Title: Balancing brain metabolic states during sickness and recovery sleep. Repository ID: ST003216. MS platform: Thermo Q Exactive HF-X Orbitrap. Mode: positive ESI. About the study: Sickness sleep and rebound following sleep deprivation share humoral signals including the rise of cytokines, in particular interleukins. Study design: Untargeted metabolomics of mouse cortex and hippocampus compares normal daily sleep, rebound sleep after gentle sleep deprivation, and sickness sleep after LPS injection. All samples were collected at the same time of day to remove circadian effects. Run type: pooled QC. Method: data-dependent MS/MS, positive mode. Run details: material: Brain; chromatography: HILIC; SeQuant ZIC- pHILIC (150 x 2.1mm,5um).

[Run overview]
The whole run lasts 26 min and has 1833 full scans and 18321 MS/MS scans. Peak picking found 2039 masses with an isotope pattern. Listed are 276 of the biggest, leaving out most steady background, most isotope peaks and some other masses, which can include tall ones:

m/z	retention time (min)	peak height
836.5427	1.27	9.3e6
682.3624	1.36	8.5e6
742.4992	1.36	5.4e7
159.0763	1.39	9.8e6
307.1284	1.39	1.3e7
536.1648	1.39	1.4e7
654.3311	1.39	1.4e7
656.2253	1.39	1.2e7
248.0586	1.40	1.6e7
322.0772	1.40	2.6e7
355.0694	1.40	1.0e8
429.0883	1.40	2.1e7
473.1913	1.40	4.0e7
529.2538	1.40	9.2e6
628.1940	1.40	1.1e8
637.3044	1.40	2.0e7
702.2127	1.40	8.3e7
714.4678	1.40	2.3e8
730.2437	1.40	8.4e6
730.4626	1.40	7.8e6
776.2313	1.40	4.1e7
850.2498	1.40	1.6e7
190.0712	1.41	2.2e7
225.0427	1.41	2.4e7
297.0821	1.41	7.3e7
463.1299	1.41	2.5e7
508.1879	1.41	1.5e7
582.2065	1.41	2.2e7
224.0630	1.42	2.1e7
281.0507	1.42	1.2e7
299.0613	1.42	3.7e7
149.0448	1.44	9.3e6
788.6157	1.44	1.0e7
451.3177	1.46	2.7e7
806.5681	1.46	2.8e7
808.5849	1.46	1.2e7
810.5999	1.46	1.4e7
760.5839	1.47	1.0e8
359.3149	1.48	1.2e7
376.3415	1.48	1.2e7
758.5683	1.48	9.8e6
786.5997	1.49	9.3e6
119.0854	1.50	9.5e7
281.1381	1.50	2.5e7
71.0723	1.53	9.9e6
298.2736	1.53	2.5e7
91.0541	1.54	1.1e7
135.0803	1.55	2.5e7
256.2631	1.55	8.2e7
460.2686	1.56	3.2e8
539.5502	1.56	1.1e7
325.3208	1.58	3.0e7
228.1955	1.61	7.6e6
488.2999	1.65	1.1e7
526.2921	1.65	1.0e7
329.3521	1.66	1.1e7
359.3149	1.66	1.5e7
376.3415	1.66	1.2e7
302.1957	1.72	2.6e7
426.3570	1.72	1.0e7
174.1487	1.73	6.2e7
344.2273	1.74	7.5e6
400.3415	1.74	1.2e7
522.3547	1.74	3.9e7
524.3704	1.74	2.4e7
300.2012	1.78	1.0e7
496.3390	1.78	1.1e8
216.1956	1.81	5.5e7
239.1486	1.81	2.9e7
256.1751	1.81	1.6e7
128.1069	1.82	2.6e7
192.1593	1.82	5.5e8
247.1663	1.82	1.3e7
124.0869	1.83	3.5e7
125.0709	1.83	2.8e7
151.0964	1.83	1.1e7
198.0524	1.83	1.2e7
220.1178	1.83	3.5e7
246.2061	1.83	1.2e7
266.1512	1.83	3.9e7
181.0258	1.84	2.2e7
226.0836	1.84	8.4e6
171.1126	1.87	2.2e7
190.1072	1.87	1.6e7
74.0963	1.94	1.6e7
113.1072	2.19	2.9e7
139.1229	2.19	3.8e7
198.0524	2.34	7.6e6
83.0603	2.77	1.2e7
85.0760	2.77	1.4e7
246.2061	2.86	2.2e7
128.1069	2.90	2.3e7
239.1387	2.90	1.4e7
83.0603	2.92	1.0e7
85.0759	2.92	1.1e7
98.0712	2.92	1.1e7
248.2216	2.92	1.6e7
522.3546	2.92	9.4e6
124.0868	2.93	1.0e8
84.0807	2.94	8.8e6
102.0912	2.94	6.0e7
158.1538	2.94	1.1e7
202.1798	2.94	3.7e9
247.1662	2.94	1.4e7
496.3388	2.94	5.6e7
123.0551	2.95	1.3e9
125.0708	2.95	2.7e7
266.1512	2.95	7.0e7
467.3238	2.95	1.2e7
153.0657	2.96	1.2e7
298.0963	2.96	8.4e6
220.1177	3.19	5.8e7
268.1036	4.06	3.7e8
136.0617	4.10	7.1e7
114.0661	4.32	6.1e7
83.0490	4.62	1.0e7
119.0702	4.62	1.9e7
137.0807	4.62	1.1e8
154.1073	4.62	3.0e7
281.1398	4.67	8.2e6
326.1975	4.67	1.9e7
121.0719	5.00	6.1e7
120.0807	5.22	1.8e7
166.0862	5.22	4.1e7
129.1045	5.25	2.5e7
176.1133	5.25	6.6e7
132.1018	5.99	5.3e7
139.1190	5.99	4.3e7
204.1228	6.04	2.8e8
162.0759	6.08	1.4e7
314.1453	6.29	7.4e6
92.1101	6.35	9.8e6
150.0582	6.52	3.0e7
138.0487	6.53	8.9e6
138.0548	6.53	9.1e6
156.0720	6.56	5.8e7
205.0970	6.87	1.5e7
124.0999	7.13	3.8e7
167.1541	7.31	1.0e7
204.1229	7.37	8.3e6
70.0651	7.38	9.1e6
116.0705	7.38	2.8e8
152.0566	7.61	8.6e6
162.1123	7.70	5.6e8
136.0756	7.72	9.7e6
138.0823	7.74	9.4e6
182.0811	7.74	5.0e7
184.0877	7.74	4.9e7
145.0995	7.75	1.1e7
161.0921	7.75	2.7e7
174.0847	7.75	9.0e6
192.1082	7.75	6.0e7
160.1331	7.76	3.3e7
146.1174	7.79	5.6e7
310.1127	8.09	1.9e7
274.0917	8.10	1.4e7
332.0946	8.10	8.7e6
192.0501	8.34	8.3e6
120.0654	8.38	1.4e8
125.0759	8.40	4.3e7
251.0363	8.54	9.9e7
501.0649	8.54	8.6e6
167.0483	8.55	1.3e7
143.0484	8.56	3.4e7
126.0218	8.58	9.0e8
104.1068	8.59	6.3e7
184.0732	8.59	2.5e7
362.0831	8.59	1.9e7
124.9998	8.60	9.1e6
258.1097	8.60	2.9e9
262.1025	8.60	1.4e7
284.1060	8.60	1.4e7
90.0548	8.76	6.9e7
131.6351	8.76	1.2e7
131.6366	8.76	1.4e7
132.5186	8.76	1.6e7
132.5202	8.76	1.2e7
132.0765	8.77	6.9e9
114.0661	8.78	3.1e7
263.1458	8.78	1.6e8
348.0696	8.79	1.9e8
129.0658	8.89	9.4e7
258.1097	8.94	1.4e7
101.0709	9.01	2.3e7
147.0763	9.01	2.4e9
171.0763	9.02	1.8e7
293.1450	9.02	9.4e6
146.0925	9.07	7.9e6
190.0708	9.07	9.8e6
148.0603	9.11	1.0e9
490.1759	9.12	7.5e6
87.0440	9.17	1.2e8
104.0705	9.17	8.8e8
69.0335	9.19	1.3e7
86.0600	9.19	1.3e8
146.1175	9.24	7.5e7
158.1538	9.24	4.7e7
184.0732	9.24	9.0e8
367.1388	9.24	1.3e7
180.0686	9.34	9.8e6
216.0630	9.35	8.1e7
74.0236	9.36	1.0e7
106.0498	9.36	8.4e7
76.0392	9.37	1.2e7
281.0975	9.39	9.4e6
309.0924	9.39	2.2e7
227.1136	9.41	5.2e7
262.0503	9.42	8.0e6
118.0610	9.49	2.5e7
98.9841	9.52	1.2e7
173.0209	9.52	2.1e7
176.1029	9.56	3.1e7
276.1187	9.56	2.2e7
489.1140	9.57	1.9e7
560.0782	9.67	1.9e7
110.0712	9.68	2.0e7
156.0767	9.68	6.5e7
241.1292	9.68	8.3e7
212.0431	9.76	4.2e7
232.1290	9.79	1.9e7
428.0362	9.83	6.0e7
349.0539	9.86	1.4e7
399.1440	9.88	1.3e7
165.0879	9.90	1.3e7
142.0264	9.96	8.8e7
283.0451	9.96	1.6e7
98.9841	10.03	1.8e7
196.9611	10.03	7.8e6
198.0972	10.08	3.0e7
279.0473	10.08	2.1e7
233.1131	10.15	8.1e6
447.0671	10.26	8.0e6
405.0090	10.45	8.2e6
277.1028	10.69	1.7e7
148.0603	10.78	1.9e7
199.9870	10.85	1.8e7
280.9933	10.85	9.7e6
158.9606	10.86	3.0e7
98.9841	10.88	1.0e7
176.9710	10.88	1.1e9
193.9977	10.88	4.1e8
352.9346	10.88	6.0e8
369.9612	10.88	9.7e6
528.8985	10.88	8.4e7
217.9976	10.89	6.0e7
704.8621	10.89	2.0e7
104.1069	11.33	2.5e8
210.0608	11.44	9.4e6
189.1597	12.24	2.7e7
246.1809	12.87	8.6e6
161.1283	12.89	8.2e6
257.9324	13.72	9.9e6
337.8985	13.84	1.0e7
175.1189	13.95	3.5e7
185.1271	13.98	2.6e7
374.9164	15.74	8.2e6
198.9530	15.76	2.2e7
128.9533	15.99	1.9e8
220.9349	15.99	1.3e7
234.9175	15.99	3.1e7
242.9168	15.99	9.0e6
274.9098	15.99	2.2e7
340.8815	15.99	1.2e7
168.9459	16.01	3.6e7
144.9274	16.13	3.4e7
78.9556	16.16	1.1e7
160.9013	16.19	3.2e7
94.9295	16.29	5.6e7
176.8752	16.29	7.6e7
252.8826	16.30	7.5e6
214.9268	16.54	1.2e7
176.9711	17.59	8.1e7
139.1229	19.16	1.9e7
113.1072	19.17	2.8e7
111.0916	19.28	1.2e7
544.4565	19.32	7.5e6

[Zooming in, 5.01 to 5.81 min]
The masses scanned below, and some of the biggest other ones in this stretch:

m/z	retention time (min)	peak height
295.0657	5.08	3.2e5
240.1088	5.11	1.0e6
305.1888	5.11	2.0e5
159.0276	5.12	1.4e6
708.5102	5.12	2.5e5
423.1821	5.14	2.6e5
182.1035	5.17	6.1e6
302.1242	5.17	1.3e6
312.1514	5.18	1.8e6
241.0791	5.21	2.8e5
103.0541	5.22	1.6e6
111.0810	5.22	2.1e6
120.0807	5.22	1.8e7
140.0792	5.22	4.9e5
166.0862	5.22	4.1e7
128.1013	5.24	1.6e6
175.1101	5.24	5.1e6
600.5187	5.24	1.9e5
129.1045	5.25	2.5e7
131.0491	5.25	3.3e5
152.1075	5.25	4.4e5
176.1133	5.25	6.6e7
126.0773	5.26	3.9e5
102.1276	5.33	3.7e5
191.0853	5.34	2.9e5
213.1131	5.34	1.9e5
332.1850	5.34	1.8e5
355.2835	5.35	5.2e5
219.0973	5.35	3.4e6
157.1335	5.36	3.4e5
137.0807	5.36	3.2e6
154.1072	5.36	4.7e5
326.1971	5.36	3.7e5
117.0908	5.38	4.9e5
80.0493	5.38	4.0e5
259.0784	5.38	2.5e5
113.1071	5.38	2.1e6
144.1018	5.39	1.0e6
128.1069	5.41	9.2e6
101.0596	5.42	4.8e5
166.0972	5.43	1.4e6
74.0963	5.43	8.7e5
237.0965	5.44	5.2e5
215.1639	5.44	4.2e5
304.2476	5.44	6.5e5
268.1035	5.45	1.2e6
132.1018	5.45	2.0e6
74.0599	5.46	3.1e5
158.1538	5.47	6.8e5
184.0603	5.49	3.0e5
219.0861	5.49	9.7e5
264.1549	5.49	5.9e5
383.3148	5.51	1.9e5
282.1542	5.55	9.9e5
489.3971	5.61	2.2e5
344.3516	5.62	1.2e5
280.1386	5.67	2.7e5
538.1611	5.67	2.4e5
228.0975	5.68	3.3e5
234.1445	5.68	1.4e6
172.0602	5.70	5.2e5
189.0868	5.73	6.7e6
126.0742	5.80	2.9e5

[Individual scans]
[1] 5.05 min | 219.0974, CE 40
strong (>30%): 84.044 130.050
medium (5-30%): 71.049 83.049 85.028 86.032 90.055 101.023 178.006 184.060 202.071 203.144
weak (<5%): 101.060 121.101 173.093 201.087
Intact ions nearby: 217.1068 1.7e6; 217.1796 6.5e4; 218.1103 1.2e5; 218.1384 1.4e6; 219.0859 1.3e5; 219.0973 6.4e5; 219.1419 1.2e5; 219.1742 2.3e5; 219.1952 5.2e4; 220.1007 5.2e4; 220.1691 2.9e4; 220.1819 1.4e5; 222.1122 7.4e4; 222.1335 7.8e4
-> Likely formula C8H14N2O5 ([M+H]+, ion C8H15N2O5+). Likely class: Carboxylic acids and derivatives.
Ranked candidates for C8H14N2O5 [M+H]+:
  N-lactoylglutamine, CC(O)C(=O)NC(CCC(N)=O)C(=O)O (49%)
  none of these (51%)

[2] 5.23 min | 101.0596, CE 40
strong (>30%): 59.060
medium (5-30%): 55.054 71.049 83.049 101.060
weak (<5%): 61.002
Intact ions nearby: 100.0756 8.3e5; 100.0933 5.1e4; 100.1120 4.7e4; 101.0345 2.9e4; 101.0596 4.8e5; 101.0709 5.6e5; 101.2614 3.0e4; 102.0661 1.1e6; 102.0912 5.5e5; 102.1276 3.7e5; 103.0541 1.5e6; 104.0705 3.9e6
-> The ion is C5H9O2+. Possibly formed in the source. Much of the strong signal is not assigned to this ion. The spectrum may be mixed.

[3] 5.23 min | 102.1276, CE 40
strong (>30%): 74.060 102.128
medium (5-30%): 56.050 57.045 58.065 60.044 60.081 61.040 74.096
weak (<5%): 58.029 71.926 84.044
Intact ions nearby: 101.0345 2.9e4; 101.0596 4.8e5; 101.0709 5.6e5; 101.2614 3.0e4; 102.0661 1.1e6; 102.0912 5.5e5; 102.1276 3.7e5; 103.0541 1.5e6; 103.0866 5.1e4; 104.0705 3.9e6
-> Losses from the precursor: C2H4 to 74.096, C3H6 to 60.081. Likely formula C6H15N ([M+H]+, ion C6H16N+). The spectrum may be mixed.

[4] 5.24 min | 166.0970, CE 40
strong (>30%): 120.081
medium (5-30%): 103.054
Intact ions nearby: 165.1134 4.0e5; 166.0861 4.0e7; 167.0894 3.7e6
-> Likely formula C8H11N3O ([M+H]+, ion C8H12N3O+). The spectrum may be mixed.

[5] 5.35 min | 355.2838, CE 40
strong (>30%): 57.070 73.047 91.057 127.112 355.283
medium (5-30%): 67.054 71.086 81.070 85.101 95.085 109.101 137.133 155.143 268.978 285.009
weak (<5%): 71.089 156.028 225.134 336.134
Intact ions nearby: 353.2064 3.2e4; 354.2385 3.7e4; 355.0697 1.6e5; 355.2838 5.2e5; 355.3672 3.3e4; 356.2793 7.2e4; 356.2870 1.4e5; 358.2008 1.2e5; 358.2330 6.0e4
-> Tentative composition C21H39O4+. Possibly formed in the source.

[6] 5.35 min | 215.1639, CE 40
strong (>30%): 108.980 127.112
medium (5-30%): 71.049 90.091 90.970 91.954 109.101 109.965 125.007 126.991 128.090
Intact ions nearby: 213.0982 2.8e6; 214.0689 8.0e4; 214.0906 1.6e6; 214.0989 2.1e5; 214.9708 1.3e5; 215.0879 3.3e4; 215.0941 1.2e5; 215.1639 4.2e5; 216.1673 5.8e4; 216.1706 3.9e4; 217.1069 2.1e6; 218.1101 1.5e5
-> Tentative composition C12H23O3+. A better scan would help confirm this.

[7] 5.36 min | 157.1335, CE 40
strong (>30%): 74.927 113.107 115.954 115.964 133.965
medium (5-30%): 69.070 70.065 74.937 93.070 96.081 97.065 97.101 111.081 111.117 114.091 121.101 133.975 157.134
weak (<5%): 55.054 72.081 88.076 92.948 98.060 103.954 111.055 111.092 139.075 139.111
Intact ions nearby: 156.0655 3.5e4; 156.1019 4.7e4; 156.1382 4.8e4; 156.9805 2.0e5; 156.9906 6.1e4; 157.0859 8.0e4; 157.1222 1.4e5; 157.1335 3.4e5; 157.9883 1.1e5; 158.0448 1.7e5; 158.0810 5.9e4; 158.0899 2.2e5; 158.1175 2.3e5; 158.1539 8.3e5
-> The ion is C8H17N2O+.

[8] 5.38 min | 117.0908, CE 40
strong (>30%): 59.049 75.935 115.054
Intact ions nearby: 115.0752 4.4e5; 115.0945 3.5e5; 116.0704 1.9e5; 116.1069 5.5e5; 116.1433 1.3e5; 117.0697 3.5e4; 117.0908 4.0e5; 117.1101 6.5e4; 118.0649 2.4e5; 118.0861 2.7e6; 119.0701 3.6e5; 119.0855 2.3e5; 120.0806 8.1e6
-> The ion is C6H13O2+.

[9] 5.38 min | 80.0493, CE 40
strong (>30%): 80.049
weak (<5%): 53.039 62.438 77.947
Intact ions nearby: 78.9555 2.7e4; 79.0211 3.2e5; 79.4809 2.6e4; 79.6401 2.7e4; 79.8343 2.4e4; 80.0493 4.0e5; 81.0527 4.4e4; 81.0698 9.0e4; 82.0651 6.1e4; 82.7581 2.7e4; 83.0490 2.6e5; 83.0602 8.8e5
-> Losses from the precursor: HCN to 53.039. The ion is C5H6N+. Possibly formed in the source.

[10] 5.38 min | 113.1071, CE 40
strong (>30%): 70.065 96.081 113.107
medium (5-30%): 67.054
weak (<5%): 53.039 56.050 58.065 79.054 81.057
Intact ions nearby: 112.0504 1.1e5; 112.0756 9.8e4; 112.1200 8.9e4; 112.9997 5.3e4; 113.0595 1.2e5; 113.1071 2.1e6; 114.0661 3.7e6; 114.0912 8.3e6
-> The ion is C6H13N2+.

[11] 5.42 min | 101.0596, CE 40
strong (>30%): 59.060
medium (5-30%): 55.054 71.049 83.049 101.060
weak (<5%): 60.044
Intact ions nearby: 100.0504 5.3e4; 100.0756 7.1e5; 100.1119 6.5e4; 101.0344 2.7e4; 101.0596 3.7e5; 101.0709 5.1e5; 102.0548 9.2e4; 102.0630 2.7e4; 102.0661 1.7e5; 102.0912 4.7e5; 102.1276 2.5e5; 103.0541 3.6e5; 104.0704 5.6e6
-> The ion is C5H9O2+. Possibly formed in the source. Much of the strong signal is not assigned to this ion. The spectrum may be mixed.

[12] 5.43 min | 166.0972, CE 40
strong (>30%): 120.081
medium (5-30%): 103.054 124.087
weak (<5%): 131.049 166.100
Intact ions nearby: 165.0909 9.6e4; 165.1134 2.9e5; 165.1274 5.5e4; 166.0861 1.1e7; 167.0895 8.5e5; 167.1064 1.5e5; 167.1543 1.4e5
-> Likely formula C8H11N3O ([M+H]+, ion C8H12N3O+). The spectrum may be mixed.

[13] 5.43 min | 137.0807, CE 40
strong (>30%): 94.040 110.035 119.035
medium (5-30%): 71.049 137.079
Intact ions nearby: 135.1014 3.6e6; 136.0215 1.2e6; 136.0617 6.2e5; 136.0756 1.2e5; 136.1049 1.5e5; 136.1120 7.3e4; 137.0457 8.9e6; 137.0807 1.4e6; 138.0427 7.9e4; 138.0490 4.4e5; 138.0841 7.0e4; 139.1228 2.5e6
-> Tentative composition C5H13O4+. Possibly formed in the source. The spectrum may be mixed.

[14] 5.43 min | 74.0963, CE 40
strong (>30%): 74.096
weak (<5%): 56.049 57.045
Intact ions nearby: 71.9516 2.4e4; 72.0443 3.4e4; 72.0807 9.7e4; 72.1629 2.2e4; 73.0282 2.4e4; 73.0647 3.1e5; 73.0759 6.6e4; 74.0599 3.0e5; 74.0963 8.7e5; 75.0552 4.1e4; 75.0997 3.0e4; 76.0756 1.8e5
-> Tentative composition C4H12N+.

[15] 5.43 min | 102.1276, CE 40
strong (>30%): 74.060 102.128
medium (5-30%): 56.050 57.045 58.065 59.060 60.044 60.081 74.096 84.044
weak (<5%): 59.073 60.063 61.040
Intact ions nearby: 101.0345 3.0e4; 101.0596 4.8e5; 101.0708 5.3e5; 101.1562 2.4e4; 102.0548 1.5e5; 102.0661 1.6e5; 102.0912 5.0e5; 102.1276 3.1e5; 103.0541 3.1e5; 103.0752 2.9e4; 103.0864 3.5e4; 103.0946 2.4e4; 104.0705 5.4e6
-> Losses from the precursor: C2H4 to 74.096, C3H6 to 60.081. The ion is C6H16N+. A better scan would help confirm this. The spectrum may be mixed.

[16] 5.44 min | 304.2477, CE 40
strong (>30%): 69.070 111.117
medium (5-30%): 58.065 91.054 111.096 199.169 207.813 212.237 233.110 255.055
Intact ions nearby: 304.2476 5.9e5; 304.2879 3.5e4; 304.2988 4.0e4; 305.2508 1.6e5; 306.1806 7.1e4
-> Likely 2,2,4-Trimethyl-1,3-pentadienol diisobutyrate, CC(C)C(=O)OCC(C)(C)C(OC(=O)C(C)C)C(C)C or a close isomer (C16H30O4, [M+NH4]+).
Ranked candidates for C16H30O4 [M+NH4]+:
  2,2,4-Trimethyl-1,3-pentadienol diisobutyrate, CC(C)C(=O)OCC(C)(C)C(OC(=O)C(C)C)C(C)C (47%)
  none of these (53%)

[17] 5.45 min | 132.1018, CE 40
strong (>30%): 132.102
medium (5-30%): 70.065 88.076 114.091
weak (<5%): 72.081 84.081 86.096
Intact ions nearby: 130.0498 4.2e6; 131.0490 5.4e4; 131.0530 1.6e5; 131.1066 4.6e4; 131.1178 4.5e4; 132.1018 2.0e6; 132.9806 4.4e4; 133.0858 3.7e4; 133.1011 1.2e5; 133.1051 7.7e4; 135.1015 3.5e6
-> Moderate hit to 4-(2-Hydroxyethyl)morpholine, OCCN1CCOCC1; C6H13NO2 as [M+H]+. The formula is firmer than the structure.

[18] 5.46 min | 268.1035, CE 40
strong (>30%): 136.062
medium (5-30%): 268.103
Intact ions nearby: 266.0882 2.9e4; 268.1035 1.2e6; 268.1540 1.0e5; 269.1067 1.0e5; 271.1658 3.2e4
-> Losses from the precursor: C5H8O4 to 136.062. The ion is C10H14N5O4+. A better scan would help confirm this.
Ranked candidates for C10H13N5O4 [M+H]+:
  Adenosine, Nc1ncnc2c1ncn2C1OC(CO)C(O)C1O (32%)
  2-(6-aminopurin-9-yl)-5-methoxyoxolane-3,4-diol, COC1OC(n2cnc3c(N)ncnc32)C(O)C1O (4%)
  2-(hydroxymethyl)-5-(2-imino-1H-purin-9-yl)oxolane-3,4-diol, N=c1nc2c(c[nH]1)ncn2C1OC(CO)C(O)C1O (3%)
  none of these (61%)

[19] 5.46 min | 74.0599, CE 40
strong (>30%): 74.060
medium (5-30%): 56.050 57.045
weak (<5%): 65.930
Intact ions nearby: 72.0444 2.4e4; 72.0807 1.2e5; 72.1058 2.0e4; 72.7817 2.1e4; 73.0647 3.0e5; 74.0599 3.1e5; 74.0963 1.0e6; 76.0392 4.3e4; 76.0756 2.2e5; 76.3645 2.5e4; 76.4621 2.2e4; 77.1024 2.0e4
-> Losses from the precursor: H2O to 56.050. Likely formula C3H7NO ([M+H]+, ion C3H8NO+). The spectrum may be mixed.

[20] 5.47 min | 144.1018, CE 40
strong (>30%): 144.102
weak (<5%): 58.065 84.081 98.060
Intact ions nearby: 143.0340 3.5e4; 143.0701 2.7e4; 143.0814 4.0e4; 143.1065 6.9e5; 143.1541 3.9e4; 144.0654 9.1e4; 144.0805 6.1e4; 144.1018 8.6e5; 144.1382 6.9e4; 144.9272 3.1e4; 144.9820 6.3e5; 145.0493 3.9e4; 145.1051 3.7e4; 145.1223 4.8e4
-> The ion is C7H14NO2+.

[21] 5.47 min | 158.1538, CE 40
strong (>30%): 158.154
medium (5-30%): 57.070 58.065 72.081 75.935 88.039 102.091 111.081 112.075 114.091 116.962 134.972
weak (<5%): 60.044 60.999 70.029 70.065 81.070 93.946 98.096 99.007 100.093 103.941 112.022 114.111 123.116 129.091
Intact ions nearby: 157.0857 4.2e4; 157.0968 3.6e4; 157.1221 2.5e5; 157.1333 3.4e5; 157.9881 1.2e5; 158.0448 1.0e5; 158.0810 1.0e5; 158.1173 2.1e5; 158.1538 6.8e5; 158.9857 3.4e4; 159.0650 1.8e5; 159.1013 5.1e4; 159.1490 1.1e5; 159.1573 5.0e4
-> Losses from the precursor: C4H8 to 102.091. Likely formula C9H19NO ([M+H]+, ion C9H20NO+).

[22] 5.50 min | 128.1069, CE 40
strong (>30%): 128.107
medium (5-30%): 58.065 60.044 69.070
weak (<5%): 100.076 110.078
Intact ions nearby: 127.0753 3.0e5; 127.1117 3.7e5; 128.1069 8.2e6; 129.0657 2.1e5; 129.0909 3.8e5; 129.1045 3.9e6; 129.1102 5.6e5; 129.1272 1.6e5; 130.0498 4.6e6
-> The ion is C7H14NO+.
Ranked candidates for C7H13NO [M+H]+:
  N-cyclopentylacetamide, CC(=O)NC1CCCC1 (17%)
  2,4,4-trimethyl-5,6-dihydro-1,3-oxazine, CC1=NC(C)(C)CCO1 (4%)
  none of these (79%)

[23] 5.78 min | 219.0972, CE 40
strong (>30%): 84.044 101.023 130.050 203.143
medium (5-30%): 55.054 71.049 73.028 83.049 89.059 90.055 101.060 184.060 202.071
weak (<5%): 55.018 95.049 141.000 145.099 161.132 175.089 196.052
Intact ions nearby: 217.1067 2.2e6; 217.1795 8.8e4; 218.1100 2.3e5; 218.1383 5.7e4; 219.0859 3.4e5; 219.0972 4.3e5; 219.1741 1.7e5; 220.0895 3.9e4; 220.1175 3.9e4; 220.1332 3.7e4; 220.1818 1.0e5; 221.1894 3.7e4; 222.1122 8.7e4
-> Likely formula C8H14N2O5 ([M+H]+, ion C8H15N2O5+). The spectrum may be mixed.
Ranked candidates for C8H14N2O5 [M+H]+:
  N-lactoylglutamine, CC(O)C(=O)NC(CCC(N)=O)C(=O)O (49%)
  none of these (51%)

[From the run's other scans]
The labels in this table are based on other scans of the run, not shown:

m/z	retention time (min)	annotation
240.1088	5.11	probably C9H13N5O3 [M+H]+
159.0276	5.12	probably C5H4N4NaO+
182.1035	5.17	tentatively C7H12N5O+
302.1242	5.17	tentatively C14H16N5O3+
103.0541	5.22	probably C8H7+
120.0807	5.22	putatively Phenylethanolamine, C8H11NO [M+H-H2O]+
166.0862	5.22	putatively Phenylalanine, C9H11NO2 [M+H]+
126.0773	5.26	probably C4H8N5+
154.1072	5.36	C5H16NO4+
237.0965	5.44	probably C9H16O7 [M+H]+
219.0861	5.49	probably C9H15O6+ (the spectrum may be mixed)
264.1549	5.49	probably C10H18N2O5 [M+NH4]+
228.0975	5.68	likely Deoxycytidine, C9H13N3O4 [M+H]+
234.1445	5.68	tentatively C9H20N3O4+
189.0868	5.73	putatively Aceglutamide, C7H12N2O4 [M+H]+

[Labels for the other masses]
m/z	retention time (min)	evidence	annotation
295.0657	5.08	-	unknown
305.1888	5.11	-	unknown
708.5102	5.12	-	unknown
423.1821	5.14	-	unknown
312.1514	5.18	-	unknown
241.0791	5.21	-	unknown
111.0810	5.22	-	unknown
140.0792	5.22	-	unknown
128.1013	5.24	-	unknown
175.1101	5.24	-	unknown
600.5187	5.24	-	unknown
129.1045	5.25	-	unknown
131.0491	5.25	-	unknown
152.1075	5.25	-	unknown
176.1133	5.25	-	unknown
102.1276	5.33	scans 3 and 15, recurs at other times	probably C6H15N [M+H]+ (the spectrum may be mixed) (perhaps background, or a peak's tail)
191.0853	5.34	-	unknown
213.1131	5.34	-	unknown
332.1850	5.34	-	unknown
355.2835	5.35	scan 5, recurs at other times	tentatively C21H39O4+ (perhaps background, or a peak's tail)
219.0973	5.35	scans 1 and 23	probably C8H14N2O5 [M+H]+
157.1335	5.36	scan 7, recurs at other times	C8H17N2O+ (perhaps background, or a peak's tail)
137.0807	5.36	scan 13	tentatively C5H13O4+ (the spectrum may be mixed)
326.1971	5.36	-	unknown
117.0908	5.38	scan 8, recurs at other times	C6H13O2+ (perhaps background, or a peak's tail)
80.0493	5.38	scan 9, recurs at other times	probably C5H6N+ (perhaps background, or a peak's tail)
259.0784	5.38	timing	probably [M+Na]+ of the molecule that gives 237.0965 (C9H16O7)
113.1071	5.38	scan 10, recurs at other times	C6H13N2+ (perhaps background, or a peak's tail)
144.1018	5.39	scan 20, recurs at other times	C7H14NO2+ (perhaps background, or a peak's tail)
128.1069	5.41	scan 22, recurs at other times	C7H14NO+ (perhaps background, or a peak's tail)
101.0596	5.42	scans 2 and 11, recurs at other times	probably C5H9O2+ (the spectrum may be mixed) (perhaps background, or a peak's tail)
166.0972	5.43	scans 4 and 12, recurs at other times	probably C8H11N3O [M+H]+ (the spectrum may be mixed) (perhaps background, or a peak's tail)
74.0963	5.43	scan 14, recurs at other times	tentatively C4H12N+ (perhaps background, or a peak's tail)
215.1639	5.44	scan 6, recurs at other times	tentatively C12H23O3+ (perhaps background, or a peak's tail)
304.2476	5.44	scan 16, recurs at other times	likely 2,2,4-Trimethyl-1,3-pentadienol diisobutyrate or an isomer, C16H30O4 [M+NH4]+, usually a lab contaminant (perhaps background, or a peak's tail)
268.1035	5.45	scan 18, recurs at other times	probably C10H14N5O4+ (perhaps background, or a peak's tail)
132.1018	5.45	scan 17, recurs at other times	tentatively 4-(2-Hydroxyethyl)morpholine or an isomer, C6H13NO2 [M+H]+, usually a lab contaminant (perhaps background, or a peak's tail)
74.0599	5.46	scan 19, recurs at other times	probably C3H7NO [M+H]+ (the spectrum may be mixed) (perhaps background, or a peak's tail)
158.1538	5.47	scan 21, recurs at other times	probably C9H19NO [M+H]+ (perhaps background, or a peak's tail)
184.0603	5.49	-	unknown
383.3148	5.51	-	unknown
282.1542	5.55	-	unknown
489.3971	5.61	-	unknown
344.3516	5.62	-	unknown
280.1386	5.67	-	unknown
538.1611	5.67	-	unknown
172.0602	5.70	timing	probably [M+H-NH3]+ of the molecule that gives 189.0868 (putatively Aceglutamide)
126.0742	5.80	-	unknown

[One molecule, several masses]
- At 5.44 min, 2 masses probably come from one molecule, C9H16O7: 237.0965 [M+H]+ and 259.0784 [M+Na]+.
- At 5.73 min, 2 masses probably come from one molecule, putatively Aceglutamide (C7H12N2O4): 189.0868 [M+H]+ and 172.0602 [M+H-NH3]+.